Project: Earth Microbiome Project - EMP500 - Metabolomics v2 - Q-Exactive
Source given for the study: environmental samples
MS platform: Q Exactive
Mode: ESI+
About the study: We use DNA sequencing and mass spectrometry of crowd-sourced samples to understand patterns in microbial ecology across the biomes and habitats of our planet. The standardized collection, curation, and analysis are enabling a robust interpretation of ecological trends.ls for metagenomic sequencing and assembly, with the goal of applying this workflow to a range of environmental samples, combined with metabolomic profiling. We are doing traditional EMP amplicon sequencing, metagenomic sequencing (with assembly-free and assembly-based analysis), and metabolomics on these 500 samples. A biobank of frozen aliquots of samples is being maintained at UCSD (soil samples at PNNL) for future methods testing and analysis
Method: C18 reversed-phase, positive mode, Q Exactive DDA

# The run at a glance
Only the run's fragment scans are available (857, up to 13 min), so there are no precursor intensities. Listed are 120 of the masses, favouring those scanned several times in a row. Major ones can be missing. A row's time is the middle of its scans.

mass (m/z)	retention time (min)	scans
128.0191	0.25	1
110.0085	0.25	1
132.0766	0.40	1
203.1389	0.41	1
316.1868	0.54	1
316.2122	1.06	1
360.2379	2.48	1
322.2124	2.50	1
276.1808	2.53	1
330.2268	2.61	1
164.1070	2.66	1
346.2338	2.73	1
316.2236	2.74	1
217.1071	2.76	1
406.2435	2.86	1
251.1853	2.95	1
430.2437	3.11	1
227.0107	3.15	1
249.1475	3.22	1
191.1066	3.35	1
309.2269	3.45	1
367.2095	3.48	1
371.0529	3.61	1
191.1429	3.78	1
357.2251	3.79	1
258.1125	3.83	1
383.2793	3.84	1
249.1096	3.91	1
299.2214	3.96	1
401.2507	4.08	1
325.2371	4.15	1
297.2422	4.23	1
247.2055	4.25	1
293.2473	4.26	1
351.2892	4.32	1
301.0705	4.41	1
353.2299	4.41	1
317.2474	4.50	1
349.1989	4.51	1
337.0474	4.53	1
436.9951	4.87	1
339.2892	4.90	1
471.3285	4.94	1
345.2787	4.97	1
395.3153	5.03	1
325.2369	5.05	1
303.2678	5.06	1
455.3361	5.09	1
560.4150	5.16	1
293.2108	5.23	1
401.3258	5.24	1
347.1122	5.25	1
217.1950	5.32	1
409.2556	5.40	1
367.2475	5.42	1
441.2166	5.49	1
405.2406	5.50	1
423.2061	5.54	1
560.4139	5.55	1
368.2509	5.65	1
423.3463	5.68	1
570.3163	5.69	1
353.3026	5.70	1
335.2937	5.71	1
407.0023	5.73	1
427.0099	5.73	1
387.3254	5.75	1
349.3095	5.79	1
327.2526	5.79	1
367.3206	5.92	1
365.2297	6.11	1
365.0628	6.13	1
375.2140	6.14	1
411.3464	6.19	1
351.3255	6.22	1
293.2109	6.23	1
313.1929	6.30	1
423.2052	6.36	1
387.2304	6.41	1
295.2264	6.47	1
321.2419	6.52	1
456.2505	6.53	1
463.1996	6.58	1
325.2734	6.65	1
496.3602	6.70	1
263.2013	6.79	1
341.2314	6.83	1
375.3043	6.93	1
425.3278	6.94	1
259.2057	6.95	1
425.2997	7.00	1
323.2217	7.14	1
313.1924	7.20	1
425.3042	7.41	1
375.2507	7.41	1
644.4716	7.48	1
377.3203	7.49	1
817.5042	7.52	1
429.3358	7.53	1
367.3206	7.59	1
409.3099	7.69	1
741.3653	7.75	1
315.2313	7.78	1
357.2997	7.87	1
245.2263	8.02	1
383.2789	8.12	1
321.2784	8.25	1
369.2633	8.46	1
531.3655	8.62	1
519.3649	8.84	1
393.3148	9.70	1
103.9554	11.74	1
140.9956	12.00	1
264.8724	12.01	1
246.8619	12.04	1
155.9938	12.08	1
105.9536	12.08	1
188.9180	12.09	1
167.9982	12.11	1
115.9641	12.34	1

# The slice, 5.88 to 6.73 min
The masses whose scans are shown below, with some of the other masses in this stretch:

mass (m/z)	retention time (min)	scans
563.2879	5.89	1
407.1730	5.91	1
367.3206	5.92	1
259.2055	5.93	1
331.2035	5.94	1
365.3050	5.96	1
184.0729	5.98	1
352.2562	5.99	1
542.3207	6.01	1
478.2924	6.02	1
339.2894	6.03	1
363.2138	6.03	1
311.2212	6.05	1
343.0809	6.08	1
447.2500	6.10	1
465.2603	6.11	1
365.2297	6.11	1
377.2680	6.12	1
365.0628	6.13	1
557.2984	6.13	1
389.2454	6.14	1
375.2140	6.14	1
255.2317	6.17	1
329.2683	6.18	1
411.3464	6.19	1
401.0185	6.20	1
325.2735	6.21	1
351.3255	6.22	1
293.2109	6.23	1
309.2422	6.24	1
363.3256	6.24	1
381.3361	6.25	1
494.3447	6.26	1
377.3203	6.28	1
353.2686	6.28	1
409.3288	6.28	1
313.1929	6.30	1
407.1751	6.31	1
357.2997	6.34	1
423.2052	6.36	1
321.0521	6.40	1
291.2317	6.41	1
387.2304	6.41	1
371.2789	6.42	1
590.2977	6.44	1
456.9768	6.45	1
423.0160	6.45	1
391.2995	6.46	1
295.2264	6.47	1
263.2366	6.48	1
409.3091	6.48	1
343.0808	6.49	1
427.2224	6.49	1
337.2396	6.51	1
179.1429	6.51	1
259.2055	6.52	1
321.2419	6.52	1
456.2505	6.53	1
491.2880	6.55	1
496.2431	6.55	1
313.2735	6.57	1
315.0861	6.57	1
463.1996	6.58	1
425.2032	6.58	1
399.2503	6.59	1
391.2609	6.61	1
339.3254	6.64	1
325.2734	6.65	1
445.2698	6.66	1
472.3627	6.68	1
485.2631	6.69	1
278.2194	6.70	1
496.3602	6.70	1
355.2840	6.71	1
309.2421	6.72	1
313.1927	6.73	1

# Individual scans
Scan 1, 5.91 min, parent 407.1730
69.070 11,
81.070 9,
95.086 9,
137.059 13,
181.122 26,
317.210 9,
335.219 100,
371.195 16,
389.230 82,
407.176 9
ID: Neutral losses: HCl to 371.195. Low-mass fragments fit 95.086 C7H11+, 81.070 C6H9+, 69.070 C5H9+. No formula scored well. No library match.

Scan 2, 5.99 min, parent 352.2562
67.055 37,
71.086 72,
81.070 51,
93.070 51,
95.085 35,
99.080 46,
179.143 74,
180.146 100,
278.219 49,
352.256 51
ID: The ion is C21H35O4+. What was isolated is the M+1 isotope of that ion.

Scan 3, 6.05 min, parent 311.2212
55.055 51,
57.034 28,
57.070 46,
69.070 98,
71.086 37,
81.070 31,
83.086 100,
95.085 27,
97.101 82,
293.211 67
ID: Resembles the [M+H]+ spectrum of FA 18:2;O (m/z 297.2424); the precursor differs by +O -H2. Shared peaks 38, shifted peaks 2. So [M+H]+ of C18H30O4. Reads as CH2 oxidized to a carbonyl. The scaffold is a hypothesis.
Peak assignments: 293.211 C18H29O3+ (loss of H2O) | 97.101 C7H13+ | 95.085 C7H11+ | 83.086 C6H11+ | 81.070 C6H9+ | 71.086 C5H11+ | 69.070 C5H9+ | 57.070 C4H9+ | 55.055 C4H7+

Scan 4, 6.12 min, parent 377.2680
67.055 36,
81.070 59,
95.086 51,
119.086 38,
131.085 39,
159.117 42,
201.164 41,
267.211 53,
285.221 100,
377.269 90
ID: The ion is C23H37O4+.
Peak assignments: 377.269 precursor | 285.221 C20H29O+ (loss of C3H8O3) | 267.211 C20H27+ | 201.164 C15H21+ (loss of C8H16O4) | 159.117 C12H15+ | 119.086 C9H11+ | 95.086 C7H11+ | 81.070 C6H9+ | 67.055 C5H7+

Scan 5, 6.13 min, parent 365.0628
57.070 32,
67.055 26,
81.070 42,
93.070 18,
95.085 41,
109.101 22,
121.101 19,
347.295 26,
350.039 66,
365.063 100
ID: The ion is C18H14NaO7+. Another ion of the same compound would help confirm this.

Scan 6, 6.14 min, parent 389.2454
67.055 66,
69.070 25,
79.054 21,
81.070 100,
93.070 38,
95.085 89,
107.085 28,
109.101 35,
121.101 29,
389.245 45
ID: Low-mass fragments fit 109.101 C8H13+, 107.085 C8H11+, 95.085 C7H11+, 93.070 C7H9+, 81.070 C6H9+, 79.054 C6H7+, 69.070 C5H9+, 67.055 C5H7+. No formula scored well. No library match.

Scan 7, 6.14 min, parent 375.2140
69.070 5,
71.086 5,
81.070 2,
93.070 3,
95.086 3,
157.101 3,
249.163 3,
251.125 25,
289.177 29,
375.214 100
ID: C20H32NaO5+; most likely C20H32O5 as [M+Na]+. No structure assigned. A better scan would help confirm this.
Ranked candidates for C20H32O5 [M+Na]+: PGI2, CCCCCC(O)C=CC1C(O)CC2OC(=CCCCC(=O)O)CC21: 0.20 | Thromboxane A2, CCCCCC(O)C=CC1OC2CC(O2)C1CC=CCCCC(=O)O: 0.06 | C=C(C)C(=O)OC1CC2CC(C3(OC(C)C(C)(C)O)CCCC3)C1O2: 0.05 | Prostaglandin H2, CCCCCC(O)C=CC1C2CC(OO2)C1CC=CCCCC(=O)O: 0.04 | not listed: 0.65
Peak assignments: 375.214 precursor | 289.177 C16H26NaO3+ (loss of C4H6O2) | 251.125 C12H20NaO4+ (loss of C8H12O) | 249.163 C19H21+ | 157.101 C12H13+ | 95.086 C7H11+ | 93.070 C7H9+ | 81.070 C6H9+ | 71.086 C5H11+ | 69.070 C5H9+

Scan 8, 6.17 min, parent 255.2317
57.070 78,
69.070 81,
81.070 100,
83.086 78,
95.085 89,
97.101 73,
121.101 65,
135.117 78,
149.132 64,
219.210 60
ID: The ion is C16H31O2+. Class: Fatty Acyls.
Peak assignments: 219.210 C16H27+ (loss of 2 H2O) | 97.101 C7H13+ (loss of C9H18O2) | 95.085 C7H11+ (loss of C9H20O2) | 83.086 C6H11+ (loss of C10H20O2) | 81.070 C6H9+ (loss of C10H22O2) | 69.070 C5H9+ (loss of C11H22O2) | 57.070 C4H9+ (loss of C12H22O2)

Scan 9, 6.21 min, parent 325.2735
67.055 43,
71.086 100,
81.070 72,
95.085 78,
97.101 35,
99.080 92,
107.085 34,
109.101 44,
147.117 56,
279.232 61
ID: C20H37O3+; most likely C20H36O3 as [M+H]+. No structure assigned.
Peak assignments: 279.232 C18H31O2+ (loss of C2H6O) | 109.101 C8H13+ | 107.085 C8H11+ | 99.080 C6H11O+ | 97.101 C7H13+ | 95.085 C7H11+ | 81.070 C6H9+ | 71.086 C5H11+ | 67.055 C5H7+

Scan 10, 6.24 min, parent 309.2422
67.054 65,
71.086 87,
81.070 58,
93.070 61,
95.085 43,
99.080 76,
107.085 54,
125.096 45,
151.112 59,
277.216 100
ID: Tentatively the lipid FA 18:3;O methyl ester (C19H32O3, [M+H]+).
Peak assignments: 277.216 C18H29O2+ (loss of CH4O) | 151.112 C10H15O+ (loss of C9H18O2) | 125.096 C8H13O+ (loss of C11H20O2) | 107.085 C8H11+ | 99.080 C6H11O+ | 95.085 C7H11+ | 93.070 C7H9+ | 81.070 C6H9+ | 71.086 C5H11+ | 67.054 C5H7+

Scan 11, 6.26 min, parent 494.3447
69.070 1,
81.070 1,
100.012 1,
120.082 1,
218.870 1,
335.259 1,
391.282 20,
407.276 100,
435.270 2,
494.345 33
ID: Ion formula probably C26H49NNaO6+. A better scan would help confirm this.
Peak assignments: 494.345 precursor | 407.276 C22H40NaO5+ (loss of C4H9NO) | 391.282 C22H40NaO4+ (loss of C4H9NO2)

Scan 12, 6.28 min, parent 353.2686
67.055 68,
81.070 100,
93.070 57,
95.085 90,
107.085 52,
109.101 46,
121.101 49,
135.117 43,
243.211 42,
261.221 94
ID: Tentatively the lipid MG 18:3 (C21H36O4, [M+H]+).
Peak assignments: 261.221 C18H29O+ (loss of C3H8O3) | 243.211 C18H27+ | 109.101 C8H13+ | 107.085 C8H11+ | 95.085 C7H11+ | 93.070 C7H9+ | 81.070 C6H9+ | 67.055 C5H7+

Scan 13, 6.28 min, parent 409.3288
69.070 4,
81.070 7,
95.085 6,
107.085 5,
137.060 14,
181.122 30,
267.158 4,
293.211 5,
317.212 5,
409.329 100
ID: Low-mass fragments fit 137.060 C8H9O2+, 107.085 C8H11+, 95.085 C7H11+, 81.070 C6H9+, 69.070 C5H9+. No formula scored well. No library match.

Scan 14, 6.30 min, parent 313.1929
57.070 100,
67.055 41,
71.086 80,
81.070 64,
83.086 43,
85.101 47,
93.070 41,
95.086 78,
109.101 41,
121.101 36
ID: Low-mass fragments fit 109.101 C8H13+, 95.086 C7H11+, 93.070 C7H9+, 85.101 C6H13+, 83.086 C6H11+, 81.070 C6H9+, 71.086 C5H11+, 67.055 C5H7+. No formula scored well. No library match.

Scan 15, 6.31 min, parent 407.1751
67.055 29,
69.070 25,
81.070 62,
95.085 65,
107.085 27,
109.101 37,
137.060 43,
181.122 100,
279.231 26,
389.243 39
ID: Low-mass fragments fit 137.060 C8H9O2+, 109.101 C8H13+, 107.085 C8H11+, 95.085 C7H11+, 81.070 C6H9+, 69.070 C5H9+, 67.055 C5H7+. No formula scored well. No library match.

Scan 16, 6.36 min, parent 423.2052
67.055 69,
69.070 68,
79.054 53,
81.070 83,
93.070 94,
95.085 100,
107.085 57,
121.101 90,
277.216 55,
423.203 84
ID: Low-mass fragments fit 107.085 C8H11+, 95.085 C7H11+, 93.070 C7H9+, 81.070 C6H9+, 79.054 C6H7+, 69.070 C5H9+, 67.055 C5H7+. No formula scored well. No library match.

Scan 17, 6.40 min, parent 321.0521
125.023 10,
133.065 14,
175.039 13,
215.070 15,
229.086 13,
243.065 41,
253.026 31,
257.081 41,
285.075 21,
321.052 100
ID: C16H14ClO5+; most likely C16H13ClO5 as [M+H]+. No structure assigned.
Peak assignments: 321.052 precursor | 285.075 C16H13O5+ (loss of HCl) | 257.081 C15H13O4+ (loss of CHClO) | 253.026 C12H10ClO4+ (loss of C4H4O) | 243.065 C14H11O4+ (loss of C2H3ClO) | 229.086 C14H13O3+ (loss of C2HClO2) | 215.070 C13H11O3+ (loss of C3H3ClO2) | 175.039 C10H7O3+ (loss of C6H7ClO2) | 133.065 C9H9O+ (loss of C7H5ClO4) | 125.023 C6H5O3+ (loss of C10H9ClO2)

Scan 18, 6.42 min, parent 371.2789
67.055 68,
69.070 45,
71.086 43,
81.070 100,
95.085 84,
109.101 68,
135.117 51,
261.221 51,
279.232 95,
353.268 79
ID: C21H39O5+; most likely C21H38O5 as [M+H]+. No structure assigned.
Peak assignments: 353.268 C21H37O4+ (loss of H2O) | 279.232 C18H31O2+ (loss of C3H8O3) | 261.221 C18H29O+ | 109.101 C8H13+ | 95.085 C7H11+ | 81.070 C6H9+ | 71.086 C5H11+ | 69.070 C5H9+ | 67.055 C5H7+

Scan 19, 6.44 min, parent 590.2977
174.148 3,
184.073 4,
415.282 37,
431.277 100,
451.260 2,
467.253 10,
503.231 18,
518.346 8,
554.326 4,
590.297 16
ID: Candidate ion formulas, none certain: C26H51NNaO8P2+ 0.54. The first would be C26H51NO8P2 as [M+Na]+. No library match.

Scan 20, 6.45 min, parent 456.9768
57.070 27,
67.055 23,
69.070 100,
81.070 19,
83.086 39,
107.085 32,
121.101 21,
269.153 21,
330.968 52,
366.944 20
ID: Low-mass fragments fit 107.085 C8H11+, 83.086 C6H11+, 81.070 C6H9+, 69.070 C5H9+, 67.055 C5H7+, 57.070 C4H9+. No formula scored well. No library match.

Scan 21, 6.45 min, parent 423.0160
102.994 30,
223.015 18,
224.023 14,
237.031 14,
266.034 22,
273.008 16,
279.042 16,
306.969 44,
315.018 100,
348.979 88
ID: Reads as metal adduct ion.

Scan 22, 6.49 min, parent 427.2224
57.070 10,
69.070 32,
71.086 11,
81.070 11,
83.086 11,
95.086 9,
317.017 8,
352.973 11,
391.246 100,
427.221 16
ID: Neutral losses: HCl to 391.246. Low-mass fragments fit 95.086 C7H11+, 83.086 C6H11+, 81.070 C6H9+, 71.086 C5H11+, 69.070 C5H9+, 57.070 C4H9+. No formula scored well. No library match.

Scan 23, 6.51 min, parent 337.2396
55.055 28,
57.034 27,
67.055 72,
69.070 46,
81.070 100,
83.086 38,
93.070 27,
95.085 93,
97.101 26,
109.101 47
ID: Low-mass fragments fit 109.101 C8H13+, 97.101 C7H13+, 95.085 C7H11+, 93.070 C7H9+, 83.086 C6H11+, 81.070 C6H9+, 69.070 C5H9+, 67.055 C5H7+, 57.034 C3H5O+. Candidate ion formulas, none certain: C17H37O4S+ 0.13. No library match.

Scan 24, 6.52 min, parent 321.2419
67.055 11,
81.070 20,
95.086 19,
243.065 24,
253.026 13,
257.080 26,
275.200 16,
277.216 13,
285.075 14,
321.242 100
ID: The ion is C20H33O3+.
Peak assignments: 321.242 precursor | 277.216 C18H29O2+ (loss of C2H4O) | 275.200 C18H27O2+ (loss of C2H6O) | 95.086 C7H11+ | 81.070 C6H9+ | 67.055 C5H7+

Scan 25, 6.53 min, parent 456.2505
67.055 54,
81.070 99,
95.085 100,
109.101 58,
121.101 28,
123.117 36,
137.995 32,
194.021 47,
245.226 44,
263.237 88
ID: Candidate ion formulas, none certain: C23H39NO6P+ 0.57. Assuming C23H39NO6P+: assigned product ions: 263.237 C18H31O+, 245.226 C18H29+, 194.021 C5H9NO5P+, 137.995 C2H5NO4P+, 109.101 C8H13+, 95.085 C7H11+, 81.070 C6H9+, 67.055 C5H7+. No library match.

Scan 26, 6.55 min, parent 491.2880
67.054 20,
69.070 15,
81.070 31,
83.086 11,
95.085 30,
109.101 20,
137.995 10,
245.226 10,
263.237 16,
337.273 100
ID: Low-mass fragments fit 109.101 C8H13+, 95.085 C7H11+, 83.086 C6H11+, 81.070 C6H9+, 69.070 C5H9+, 67.054 C5H7+. Candidate ion formulas, none certain: C23H44N2O7P+ 0.20. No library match.

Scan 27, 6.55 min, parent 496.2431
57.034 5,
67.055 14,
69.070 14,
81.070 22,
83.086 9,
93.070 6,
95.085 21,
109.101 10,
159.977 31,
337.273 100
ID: Candidate ion formulas, none certain: C23H40NNaO7P+ 0.55. The first would be C23H40NO7P as [M+Na]+. Assuming C23H40NNaO7P+: fragment formulas: 337.273 C21H37O3+, 159.977 C2H4NNaO4P+, 109.101 C8H13+, 95.085 C7H11+, 93.070 C7H9+, 83.086 C6H11+, 81.070 C6H9+, 69.070 C5H9+, 67.055 C5H7+, 57.034 C3H5O+. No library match.

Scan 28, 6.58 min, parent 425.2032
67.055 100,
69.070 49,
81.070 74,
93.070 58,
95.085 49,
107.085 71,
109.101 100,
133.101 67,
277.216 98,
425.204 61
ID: Low-mass fragments fit 109.101 C8H13+, 107.085 C8H11+, 95.085 C7H11+, 93.070 C7H9+, 81.070 C6H9+, 69.070 C5H9+, 67.055 C5H7+. Candidate ion formulas, none certain: C19H29N4O7+ 0.13. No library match.

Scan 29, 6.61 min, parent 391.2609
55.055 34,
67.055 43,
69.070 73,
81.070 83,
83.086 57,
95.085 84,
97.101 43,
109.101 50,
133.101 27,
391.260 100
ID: Ion formula probably C22H40KO3+. Another ion of the same compound would help confirm this.
Peak assignments: 391.260 precursor | 109.101 C8H13+ | 97.101 C7H13+ | 95.085 C7H11+ | 83.086 C6H11+ | 81.070 C6H9+ | 69.070 C5H9+ | 67.055 C5H7+ | 55.055 C4H7+

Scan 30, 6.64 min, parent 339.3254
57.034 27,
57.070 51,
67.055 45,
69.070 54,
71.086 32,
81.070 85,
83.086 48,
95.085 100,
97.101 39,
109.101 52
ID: C22H43O2+; most likely C22H44O3 as [M+H-H2O]+. No structure assigned. Class: Fatty Acyls.
Peak assignments: 109.101 C8H13+ | 97.101 C7H13+ | 95.085 C7H11+ | 83.086 C6H11+ | 81.070 C6H9+ | 71.086 C5H11+ | 69.070 C5H9+ | 67.055 C5H7+ | 57.070 C4H9+ | 57.034 C3H5O+

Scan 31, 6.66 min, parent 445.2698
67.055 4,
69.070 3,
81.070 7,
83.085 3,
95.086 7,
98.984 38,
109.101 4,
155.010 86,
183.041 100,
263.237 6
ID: Low-mass fragments fit 95.086 C7H11+, 81.070 C6H9+. Candidate ion formulas, none certain: C23H42O6P+ 0.19. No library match.

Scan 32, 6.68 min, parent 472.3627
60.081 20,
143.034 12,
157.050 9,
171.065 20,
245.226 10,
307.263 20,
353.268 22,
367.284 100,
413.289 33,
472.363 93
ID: Ion formula probably C26H50NO6+. Another ion of the same compound would help confirm this.
Peak assignments: 472.363 precursor | 413.289 C23H41O6+ (loss of C3H9N) | 367.284 C22H39O4+ (loss of C4H11NO2) | 353.268 C21H37O4+ (loss of C5H13NO2) | 307.263 C20H35O2+ (loss of C6H15NO4) | 245.226 C18H29+ | 171.065 C8H11O4+ | 157.050 C7H9O4+ | 143.034 C6H7O4+ | 60.081 C3H10N+

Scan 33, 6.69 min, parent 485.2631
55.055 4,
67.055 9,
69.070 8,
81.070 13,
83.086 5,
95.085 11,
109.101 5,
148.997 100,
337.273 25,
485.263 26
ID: [M+Na]+ of C23H43O7P; a weak lead is CCCCCC=CCC=CCCCCCCCC(=O)OCC(O)COP(=O)(O)OCC or something close to it. Class: Glycerophospholipids.
Ranked candidates for C23H43O7P [M+Na]+: CCCCCC=CCC=CCCCCCCCC(=O)OCC(O)COP(=O)(O)OCC: 0.38 | CCCCCC=CCC=CCCCCCCCC(=O)OCC(O)COP(=O)(OC)OC (in silico): 0.08 | not listed: 0.54
Peak assignments: 485.263 precursor | 337.273 C21H37O3+ (loss of C2H6NaO4P) | 148.997 C2H7NaO4P+ | 109.101 C8H13+ | 95.085 C7H11+ | 83.086 C6H11+ | 81.070 C6H9+ | 69.070 C5H9+ | 67.055 C5H7+ | 55.055 C4H7+

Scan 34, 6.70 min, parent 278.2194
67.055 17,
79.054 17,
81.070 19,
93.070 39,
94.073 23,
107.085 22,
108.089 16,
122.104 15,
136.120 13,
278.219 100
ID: The ion is C18H29O2+. What was isolated is the M+1 isotope of that ion.

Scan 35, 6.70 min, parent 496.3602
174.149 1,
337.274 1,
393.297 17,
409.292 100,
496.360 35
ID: Ion formula probably C26H51NNaO6+. A better scan would help confirm this.
Peak assignments: 496.360 precursor | 409.292 C22H42NaO5+ (loss of C4H9NO) | 393.297 C22H42NaO4+ (loss of C4H9NO2)

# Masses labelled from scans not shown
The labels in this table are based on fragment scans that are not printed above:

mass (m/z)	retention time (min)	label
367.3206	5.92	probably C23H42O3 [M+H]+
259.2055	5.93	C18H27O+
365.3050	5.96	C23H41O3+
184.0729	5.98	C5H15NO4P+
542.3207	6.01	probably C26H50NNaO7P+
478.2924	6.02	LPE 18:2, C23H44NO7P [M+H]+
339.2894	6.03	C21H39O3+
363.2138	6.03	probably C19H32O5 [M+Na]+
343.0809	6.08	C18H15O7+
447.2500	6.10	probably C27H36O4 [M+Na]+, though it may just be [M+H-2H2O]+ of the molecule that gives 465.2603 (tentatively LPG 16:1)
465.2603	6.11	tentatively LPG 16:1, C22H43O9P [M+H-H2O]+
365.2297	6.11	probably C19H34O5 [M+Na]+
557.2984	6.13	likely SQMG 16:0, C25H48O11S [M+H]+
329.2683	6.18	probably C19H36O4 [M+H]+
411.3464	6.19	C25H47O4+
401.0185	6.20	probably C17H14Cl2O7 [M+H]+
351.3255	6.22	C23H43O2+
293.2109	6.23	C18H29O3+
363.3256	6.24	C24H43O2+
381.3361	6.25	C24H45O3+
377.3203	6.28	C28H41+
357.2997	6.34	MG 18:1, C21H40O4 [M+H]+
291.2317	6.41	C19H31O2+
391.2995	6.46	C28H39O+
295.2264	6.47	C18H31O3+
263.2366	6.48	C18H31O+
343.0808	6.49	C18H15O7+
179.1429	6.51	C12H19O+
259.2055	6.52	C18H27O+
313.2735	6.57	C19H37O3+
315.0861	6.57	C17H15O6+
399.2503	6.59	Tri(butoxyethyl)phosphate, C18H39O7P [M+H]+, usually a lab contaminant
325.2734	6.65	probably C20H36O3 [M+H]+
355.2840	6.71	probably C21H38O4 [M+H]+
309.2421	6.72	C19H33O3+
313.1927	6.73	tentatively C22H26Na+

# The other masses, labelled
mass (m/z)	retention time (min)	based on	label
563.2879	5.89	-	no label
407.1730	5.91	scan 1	no label
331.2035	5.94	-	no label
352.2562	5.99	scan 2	perhaps an isotope peak of C21H35O4+
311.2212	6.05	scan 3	probably C18H30O4 [M+H]+
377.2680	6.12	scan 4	C23H37O4+
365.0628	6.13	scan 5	probably C18H14NaO7+
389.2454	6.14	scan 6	no label
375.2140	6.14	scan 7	probably C20H32O5 [M+Na]+
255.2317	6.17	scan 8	C16H31O2+
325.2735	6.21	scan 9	probably C20H36O3 [M+H]+
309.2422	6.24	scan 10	tentatively FA 18:3;O methyl ester, C19H32O3 [M+H]+
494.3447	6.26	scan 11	tentatively C26H49NNaO6+
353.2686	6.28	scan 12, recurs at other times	tentatively MG 18:3, C21H36O4 [M+H]+ (perhaps background, or a peak's tail)
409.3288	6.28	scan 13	no label
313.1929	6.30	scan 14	no label
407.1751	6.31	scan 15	no label
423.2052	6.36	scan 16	no label
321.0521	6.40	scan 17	probably C16H13ClO5 [M+H]+
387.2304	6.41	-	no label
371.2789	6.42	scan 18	probably C21H38O5 [M+H]+
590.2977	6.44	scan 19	no label
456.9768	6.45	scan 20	no label
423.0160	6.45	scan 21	probably a metal adduct ion
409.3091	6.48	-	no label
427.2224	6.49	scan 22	no label
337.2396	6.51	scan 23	no label
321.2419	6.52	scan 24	C20H33O3+
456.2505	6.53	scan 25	no label
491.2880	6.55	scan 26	no label
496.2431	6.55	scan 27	no label
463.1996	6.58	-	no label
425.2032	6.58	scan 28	no label
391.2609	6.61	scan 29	tentatively C22H40KO3+
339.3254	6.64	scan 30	probably C22H44O3 [M+H-H2O]+
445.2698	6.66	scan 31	no label
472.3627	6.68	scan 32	tentatively C26H50NO6+
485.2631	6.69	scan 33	tentatively CCCCCC=CCC=CCCCCCCCC(=O)OCC(O)COP(=O)(O)OCC or an isomer, C23H43O7P [M+Na]+
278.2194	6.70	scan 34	perhaps an isotope peak of C18H29O2+
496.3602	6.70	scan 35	tentatively C26H51NNaO6+